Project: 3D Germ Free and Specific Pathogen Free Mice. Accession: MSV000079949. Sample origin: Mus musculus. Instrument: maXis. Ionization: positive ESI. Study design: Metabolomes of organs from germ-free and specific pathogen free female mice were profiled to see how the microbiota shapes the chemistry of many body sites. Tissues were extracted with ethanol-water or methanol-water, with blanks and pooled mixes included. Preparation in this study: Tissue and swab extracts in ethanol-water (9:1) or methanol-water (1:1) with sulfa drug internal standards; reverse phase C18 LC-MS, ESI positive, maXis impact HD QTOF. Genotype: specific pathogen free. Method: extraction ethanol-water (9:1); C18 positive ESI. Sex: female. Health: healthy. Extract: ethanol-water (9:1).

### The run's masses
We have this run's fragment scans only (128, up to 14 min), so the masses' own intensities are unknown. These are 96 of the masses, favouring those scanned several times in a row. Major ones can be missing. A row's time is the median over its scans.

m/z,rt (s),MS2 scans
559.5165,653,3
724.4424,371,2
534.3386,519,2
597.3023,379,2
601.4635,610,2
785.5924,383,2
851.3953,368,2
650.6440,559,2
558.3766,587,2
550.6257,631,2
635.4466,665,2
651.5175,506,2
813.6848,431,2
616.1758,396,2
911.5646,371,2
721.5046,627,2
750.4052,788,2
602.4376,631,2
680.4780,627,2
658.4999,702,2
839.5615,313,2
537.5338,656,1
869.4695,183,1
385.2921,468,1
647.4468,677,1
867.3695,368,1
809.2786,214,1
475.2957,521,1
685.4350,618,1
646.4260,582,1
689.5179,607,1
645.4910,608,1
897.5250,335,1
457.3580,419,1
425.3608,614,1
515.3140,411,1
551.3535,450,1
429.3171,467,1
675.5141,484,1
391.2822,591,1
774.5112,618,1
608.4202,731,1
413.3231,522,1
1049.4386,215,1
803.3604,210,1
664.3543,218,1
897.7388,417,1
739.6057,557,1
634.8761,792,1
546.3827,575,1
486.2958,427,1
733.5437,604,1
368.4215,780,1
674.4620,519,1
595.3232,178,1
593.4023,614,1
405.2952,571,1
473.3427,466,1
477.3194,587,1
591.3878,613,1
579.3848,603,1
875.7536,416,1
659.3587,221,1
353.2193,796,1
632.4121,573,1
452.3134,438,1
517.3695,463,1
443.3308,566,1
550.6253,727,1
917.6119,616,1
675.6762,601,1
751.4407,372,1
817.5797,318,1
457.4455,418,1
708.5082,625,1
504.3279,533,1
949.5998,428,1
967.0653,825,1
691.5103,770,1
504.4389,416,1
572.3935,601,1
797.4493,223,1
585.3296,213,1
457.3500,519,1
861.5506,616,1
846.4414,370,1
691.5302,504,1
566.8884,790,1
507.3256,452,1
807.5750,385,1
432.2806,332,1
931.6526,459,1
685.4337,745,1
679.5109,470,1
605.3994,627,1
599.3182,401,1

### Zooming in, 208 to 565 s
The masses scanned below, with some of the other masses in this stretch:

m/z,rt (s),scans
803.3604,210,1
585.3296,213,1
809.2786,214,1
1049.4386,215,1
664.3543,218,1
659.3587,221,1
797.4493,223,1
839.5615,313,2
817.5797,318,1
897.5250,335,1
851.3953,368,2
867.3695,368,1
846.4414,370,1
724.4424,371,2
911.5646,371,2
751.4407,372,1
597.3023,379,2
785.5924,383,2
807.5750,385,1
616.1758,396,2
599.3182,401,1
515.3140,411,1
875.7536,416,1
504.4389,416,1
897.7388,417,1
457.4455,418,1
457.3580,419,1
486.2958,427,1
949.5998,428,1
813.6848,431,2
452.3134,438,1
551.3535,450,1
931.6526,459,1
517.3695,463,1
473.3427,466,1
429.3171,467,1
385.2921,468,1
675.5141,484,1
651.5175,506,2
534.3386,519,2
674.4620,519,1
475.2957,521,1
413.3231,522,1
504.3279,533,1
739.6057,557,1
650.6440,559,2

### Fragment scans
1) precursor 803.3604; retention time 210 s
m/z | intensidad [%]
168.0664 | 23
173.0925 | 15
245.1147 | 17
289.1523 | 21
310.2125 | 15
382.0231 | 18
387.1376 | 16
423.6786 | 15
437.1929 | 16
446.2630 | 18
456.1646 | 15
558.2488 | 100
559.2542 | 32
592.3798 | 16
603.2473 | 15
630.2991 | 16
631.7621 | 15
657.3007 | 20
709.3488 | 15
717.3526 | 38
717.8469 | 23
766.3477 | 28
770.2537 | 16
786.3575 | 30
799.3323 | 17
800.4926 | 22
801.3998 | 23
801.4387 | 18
Losses from the precursor: C6H10O4 to 657.3007. Low-mass fragments fit 168.0664 C8H10NO3+.

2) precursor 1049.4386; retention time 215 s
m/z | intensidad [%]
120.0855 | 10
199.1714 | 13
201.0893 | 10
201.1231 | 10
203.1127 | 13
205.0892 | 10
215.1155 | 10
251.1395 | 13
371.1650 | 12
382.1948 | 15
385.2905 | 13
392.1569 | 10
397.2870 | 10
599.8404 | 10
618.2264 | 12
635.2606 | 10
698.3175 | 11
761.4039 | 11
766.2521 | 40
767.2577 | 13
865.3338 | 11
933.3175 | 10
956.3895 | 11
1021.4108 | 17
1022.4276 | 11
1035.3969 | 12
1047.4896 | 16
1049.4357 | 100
Losses from the precursor: HCN to 1022.4276, C2H4 to 1021.4108.

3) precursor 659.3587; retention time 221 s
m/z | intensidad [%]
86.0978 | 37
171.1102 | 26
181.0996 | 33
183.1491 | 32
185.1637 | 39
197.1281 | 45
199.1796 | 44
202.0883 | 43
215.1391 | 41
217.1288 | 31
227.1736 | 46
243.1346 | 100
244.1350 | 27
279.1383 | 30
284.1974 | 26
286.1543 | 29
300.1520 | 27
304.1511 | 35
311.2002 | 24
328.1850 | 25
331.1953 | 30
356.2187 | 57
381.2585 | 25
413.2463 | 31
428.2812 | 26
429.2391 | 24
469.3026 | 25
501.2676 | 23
Not annotated.

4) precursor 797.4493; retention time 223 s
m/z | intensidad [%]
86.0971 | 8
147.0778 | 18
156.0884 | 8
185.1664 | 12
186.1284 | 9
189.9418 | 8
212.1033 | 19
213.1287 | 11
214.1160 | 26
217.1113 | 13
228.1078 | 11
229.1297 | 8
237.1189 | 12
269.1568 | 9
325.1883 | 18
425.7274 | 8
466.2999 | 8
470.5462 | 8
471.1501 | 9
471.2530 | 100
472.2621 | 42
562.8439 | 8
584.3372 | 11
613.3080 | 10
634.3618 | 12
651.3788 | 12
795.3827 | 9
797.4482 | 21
Tentative composition C35H61N10O11+. A better scan would help confirm this. Estimated probability 0.73.
Fragment ions: m/z 86.0971 C5H12N+; m/z 156.0884 C5H10N5O+; m/z 186.1284 C13H16N+; m/z 212.1033 C9H14N3O3+; m/z 229.1297 C9H17N4O3+; m/z 237.1189 C7H17N4O5+; m/z 797.4482 precursor

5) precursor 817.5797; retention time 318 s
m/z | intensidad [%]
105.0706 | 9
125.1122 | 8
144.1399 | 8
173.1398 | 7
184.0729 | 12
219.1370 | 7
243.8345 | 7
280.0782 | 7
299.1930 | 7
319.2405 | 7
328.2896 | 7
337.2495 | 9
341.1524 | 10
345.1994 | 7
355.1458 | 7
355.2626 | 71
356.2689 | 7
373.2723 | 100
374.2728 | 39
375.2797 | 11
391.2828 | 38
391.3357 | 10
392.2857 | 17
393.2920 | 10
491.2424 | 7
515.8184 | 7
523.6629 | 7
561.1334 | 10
Ion formula C48H81O10+; adduct and structure open. Estimated probability 0.97.
Fragment ions: m/z 105.0706 C8H9+; m/z 219.1370 C14H19O2+; m/z 319.2405 C24H31+; m/z 341.1524 C24H21O2+; m/z 355.2626 C24H35O2+; m/z 373.2723 C24H37O3+; m/z 391.2828 C24H39O4+; m/z 391.3357 C29H43+

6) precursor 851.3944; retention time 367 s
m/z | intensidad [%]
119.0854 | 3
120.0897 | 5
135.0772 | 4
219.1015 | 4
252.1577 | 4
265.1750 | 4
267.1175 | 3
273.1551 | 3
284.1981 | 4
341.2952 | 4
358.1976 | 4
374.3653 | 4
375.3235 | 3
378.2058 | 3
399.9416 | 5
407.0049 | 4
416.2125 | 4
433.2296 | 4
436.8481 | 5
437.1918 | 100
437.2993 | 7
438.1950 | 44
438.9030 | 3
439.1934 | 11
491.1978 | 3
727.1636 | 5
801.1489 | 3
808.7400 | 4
Tentative composition C48H60NaO12+. A better scan would help confirm this. Estimated probability 0.71.
Fragment ions: m/z 439.1934 C20H32NaO9+

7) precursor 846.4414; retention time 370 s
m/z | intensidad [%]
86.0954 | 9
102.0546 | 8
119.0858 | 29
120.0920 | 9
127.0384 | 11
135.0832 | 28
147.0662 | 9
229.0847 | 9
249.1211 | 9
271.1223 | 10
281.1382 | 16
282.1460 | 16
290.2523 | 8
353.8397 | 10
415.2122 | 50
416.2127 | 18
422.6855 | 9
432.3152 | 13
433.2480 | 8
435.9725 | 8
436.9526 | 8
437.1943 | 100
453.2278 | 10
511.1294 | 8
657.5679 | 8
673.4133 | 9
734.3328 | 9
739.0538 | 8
Tentative composition C48H64NO12+. This ion alone may not settle the call. Estimated probability 0.67.
Fragment ions: m/z 102.0546 C4H8NO2+; m/z 119.0858 C9H11+; m/z 127.0384 C6H7O3+; m/z 147.0662 C6H11O4+; m/z 229.0847 C14H13O3+; m/z 281.1382 C15H21O5+; m/z 282.1460 C15H22O5+•; m/z 415.2122 C24H31O6+; m/z 437.1943 C26H29O6+; m/z 453.2278 C27H33O6+

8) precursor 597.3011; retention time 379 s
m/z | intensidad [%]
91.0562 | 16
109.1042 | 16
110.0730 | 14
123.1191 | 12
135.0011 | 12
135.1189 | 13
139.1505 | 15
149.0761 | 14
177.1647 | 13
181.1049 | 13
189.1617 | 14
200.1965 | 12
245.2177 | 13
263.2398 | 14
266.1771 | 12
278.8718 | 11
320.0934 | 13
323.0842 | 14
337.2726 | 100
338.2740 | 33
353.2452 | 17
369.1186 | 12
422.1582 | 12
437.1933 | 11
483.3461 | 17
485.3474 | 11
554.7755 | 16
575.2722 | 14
Tentative composition C27H50O12P+. Much of the strong signal is not assigned to this ion.

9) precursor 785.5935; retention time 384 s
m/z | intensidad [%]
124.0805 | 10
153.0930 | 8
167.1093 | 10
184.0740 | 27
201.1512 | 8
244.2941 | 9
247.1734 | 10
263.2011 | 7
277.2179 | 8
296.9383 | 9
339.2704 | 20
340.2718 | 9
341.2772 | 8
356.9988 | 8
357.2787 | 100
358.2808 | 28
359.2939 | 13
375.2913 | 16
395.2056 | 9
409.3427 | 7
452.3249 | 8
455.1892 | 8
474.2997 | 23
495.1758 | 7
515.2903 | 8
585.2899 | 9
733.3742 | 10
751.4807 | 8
Ion formula C48H81O8+; adduct and structure open. Estimated probability 0.94.
Fragment ions: m/z 263.2011 C17H27O2+; m/z 277.2179 C18H29O2+; m/z 357.2787 C24H37O2+; m/z 359.2939 C24H39O2+; m/z 375.2913 C24H39O3+; m/z 395.2056 C21H31O7+; m/z 474.2997 C28H42O6+•

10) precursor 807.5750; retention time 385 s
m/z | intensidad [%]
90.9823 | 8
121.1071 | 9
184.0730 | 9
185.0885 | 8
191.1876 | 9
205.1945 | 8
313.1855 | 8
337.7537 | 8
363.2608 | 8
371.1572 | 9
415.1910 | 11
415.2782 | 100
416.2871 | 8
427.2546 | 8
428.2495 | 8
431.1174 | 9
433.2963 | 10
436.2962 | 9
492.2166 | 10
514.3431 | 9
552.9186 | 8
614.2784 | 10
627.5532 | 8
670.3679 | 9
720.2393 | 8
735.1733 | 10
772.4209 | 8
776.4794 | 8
Ion formula C48H80NaO8+; adduct and structure open. A better scan would help confirm this.

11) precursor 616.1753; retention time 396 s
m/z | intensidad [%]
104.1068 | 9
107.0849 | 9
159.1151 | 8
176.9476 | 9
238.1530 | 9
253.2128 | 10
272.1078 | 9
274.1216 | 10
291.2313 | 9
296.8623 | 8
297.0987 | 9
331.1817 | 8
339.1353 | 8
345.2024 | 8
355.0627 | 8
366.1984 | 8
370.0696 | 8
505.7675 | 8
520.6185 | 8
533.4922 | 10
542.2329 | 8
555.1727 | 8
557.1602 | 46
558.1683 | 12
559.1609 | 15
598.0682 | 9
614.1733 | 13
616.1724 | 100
Low-mass fragments fit 107.0849 C8H11+, 104.1068 C5H14NO+.

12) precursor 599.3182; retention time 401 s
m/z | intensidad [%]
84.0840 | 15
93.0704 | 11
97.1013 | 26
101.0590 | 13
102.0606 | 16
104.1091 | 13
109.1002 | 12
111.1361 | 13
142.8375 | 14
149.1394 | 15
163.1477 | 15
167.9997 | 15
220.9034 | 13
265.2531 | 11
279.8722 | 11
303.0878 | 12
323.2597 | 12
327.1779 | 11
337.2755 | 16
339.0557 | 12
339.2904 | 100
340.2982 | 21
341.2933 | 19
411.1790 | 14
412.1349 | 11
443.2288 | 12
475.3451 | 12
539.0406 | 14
Tentatively the lipid LPI 18:1 (C27H51O12P, [M+H]+).

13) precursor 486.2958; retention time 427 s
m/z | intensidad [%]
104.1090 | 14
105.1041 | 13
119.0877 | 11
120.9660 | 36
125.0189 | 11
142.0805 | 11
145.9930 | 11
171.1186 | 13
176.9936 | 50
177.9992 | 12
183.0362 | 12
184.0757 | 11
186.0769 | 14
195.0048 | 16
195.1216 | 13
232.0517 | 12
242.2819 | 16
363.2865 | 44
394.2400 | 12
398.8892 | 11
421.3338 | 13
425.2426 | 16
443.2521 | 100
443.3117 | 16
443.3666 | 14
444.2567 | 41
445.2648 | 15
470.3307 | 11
Tentative composition C23H46NNaO6P+.

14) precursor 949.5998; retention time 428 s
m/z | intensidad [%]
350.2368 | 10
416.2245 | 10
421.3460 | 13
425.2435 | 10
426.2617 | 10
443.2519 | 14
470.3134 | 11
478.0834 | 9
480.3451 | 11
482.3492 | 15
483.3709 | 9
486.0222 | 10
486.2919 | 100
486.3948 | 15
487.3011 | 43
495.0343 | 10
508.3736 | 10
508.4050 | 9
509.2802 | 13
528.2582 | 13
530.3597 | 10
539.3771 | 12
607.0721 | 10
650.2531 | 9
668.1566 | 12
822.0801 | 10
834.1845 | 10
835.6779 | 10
Tentatively the lipid LPE O-18:2 (C23H46NO6P, [2M+Na]+). This ion alone may not settle the call. Estimated probability 0.59.

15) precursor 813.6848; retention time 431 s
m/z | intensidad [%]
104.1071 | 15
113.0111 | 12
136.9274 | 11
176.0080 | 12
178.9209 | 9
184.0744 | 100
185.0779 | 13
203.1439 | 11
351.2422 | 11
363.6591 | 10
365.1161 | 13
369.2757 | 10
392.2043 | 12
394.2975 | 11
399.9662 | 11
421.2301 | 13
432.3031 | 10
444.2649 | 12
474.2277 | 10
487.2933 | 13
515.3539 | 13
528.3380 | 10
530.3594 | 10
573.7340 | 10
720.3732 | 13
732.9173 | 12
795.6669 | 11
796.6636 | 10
[M+H]+ of SM 42:2;O2, C47H93N2O6P (rule-based lipid annotation).
Fragment ions: m/z 104.1071 C5H14NO+; m/z 113.0111 C4H3NO3+•; m/z 184.0744 C5H15NO4P+; m/z 203.1439 C14H19O+; m/z 530.3594 C28H53NO6P+

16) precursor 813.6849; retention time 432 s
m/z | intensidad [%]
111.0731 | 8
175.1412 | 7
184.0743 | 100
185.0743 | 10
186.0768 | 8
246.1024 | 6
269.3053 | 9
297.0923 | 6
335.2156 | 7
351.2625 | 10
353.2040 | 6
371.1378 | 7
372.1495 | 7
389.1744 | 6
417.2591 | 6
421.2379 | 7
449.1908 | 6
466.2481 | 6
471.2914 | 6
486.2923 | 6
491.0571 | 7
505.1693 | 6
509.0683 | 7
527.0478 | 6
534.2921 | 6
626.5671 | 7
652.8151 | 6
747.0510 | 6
SM 42:2;O2, C47H93N2O6P, [M+H]+; sphingomyelin by its class-specific fragments.
Fragment ions: m/z 184.0743 C5H15NO4P+; m/z 351.2625 C20H35N2O3+; m/z 626.5671 C38H77NO3P+

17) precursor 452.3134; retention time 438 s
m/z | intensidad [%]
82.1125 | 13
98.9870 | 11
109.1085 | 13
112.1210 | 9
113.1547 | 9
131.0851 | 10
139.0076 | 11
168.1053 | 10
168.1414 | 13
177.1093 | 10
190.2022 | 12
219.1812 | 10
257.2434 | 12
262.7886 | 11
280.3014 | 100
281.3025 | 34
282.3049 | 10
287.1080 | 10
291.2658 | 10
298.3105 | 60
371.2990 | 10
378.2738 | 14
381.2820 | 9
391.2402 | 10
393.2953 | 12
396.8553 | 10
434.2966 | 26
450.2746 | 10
Tentative composition C22H47NO6P+. Estimated probability 0.64.
Fragment ions: m/z 131.0851 C10H11+; m/z 280.3014 C19H38N+; m/z 298.3105 C19H40NO+

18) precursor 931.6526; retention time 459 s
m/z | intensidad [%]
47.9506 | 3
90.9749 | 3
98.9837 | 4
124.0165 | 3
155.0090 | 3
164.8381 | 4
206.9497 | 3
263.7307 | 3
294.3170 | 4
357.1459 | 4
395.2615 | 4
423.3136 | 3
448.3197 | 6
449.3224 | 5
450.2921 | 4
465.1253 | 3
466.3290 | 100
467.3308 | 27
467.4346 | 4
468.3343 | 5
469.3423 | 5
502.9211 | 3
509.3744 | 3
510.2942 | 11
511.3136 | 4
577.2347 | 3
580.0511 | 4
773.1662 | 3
Tentative composition C46H97N2O12P2+. A better scan would help confirm this. Estimated probability 0.78.
Fragment ions: m/z 467.4346 C32H55N2+

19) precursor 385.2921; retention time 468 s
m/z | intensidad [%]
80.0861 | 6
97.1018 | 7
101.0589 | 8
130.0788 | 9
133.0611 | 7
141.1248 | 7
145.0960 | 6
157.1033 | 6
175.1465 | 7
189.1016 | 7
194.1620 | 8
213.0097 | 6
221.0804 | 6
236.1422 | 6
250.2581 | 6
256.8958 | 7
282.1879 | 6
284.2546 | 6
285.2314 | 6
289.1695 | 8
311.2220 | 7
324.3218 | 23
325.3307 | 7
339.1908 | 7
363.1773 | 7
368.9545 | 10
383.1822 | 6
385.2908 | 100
Low-mass fragments fit 97.1018 C7H13+.

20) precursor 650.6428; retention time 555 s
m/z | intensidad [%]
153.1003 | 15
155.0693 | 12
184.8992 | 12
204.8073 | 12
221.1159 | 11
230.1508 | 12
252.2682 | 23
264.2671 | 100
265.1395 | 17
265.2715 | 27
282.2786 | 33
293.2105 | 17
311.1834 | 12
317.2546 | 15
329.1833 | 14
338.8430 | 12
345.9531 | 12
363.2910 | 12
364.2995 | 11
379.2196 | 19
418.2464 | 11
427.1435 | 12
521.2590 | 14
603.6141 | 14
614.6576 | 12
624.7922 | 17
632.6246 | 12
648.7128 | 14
[M+H]+ of Cer 18:1;O2/24:0, C42H83NO3 (rule-based lipid annotation). Double-bond positions are not determined.
Fragment ions: m/z 155.0693 C8H11O3+; m/z 252.2682 C17H34N+; m/z 264.2671 C18H34N+; m/z 282.2786 C18H36NO+

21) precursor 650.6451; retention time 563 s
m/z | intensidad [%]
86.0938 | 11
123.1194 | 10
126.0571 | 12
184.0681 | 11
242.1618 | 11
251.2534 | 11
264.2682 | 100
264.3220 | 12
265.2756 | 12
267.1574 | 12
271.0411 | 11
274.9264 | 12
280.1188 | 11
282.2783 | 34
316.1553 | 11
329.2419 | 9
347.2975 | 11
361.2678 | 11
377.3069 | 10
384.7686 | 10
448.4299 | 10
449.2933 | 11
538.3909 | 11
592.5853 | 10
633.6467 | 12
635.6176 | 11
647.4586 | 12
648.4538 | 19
Lipid: Cer 18:1;O2/24:0 (C42H83NO3, [M+H]+).
Fragment ions: m/z 264.2682 C18H34N+; m/z 282.2783 C18H36NO+

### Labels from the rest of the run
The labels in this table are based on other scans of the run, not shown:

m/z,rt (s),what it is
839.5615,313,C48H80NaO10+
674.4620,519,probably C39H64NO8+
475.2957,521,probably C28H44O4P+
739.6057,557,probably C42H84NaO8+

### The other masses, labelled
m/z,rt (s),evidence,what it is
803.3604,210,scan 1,unknown
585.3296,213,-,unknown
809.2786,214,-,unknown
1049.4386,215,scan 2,unknown
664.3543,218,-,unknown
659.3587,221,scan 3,unknown
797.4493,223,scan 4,tentatively C35H61N10O11+
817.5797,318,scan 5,C48H81O10+
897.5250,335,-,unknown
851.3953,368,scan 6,tentatively C48H60NaO12+
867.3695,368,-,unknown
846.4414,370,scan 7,tentatively C48H64NO12+
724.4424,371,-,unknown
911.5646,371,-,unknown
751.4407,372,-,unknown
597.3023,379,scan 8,tentatively C27H50O12P+ (the spectrum may be mixed)
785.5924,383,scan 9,C48H81O8+
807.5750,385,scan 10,probably C48H80NaO8+
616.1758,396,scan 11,unknown
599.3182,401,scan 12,"tentatively LPI 18:1, C27H51O12P [M+H]+"
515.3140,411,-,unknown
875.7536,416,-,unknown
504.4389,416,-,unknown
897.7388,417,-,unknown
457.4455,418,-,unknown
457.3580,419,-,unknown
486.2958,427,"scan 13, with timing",probably [M+Na]+ of the molecule that gives 949.5998 (tentatively LPE O-18:2)
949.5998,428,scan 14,"tentatively LPE O-18:2, C23H46NO6P [2M+Na]+"
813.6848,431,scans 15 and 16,"SM 42:2;O2, C47H93N2O6P [M+H]+"
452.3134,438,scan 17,tentatively C22H47NO6P+
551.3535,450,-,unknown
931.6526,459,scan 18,tentatively C46H97N2O12P2+
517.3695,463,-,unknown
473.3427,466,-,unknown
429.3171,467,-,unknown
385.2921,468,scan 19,unknown
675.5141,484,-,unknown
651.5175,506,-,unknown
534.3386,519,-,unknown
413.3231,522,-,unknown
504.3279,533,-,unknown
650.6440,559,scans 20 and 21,"Cer 18:1;O2/24:0, C42H83NO3 [M+H]+"

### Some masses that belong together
- At 428 s, 2 masses probably come from one molecule, tentatively LPE O-18:2 (C23H46NO6P): 949.5998 [2M+Na]+ and 486.2958 [M+Na]+.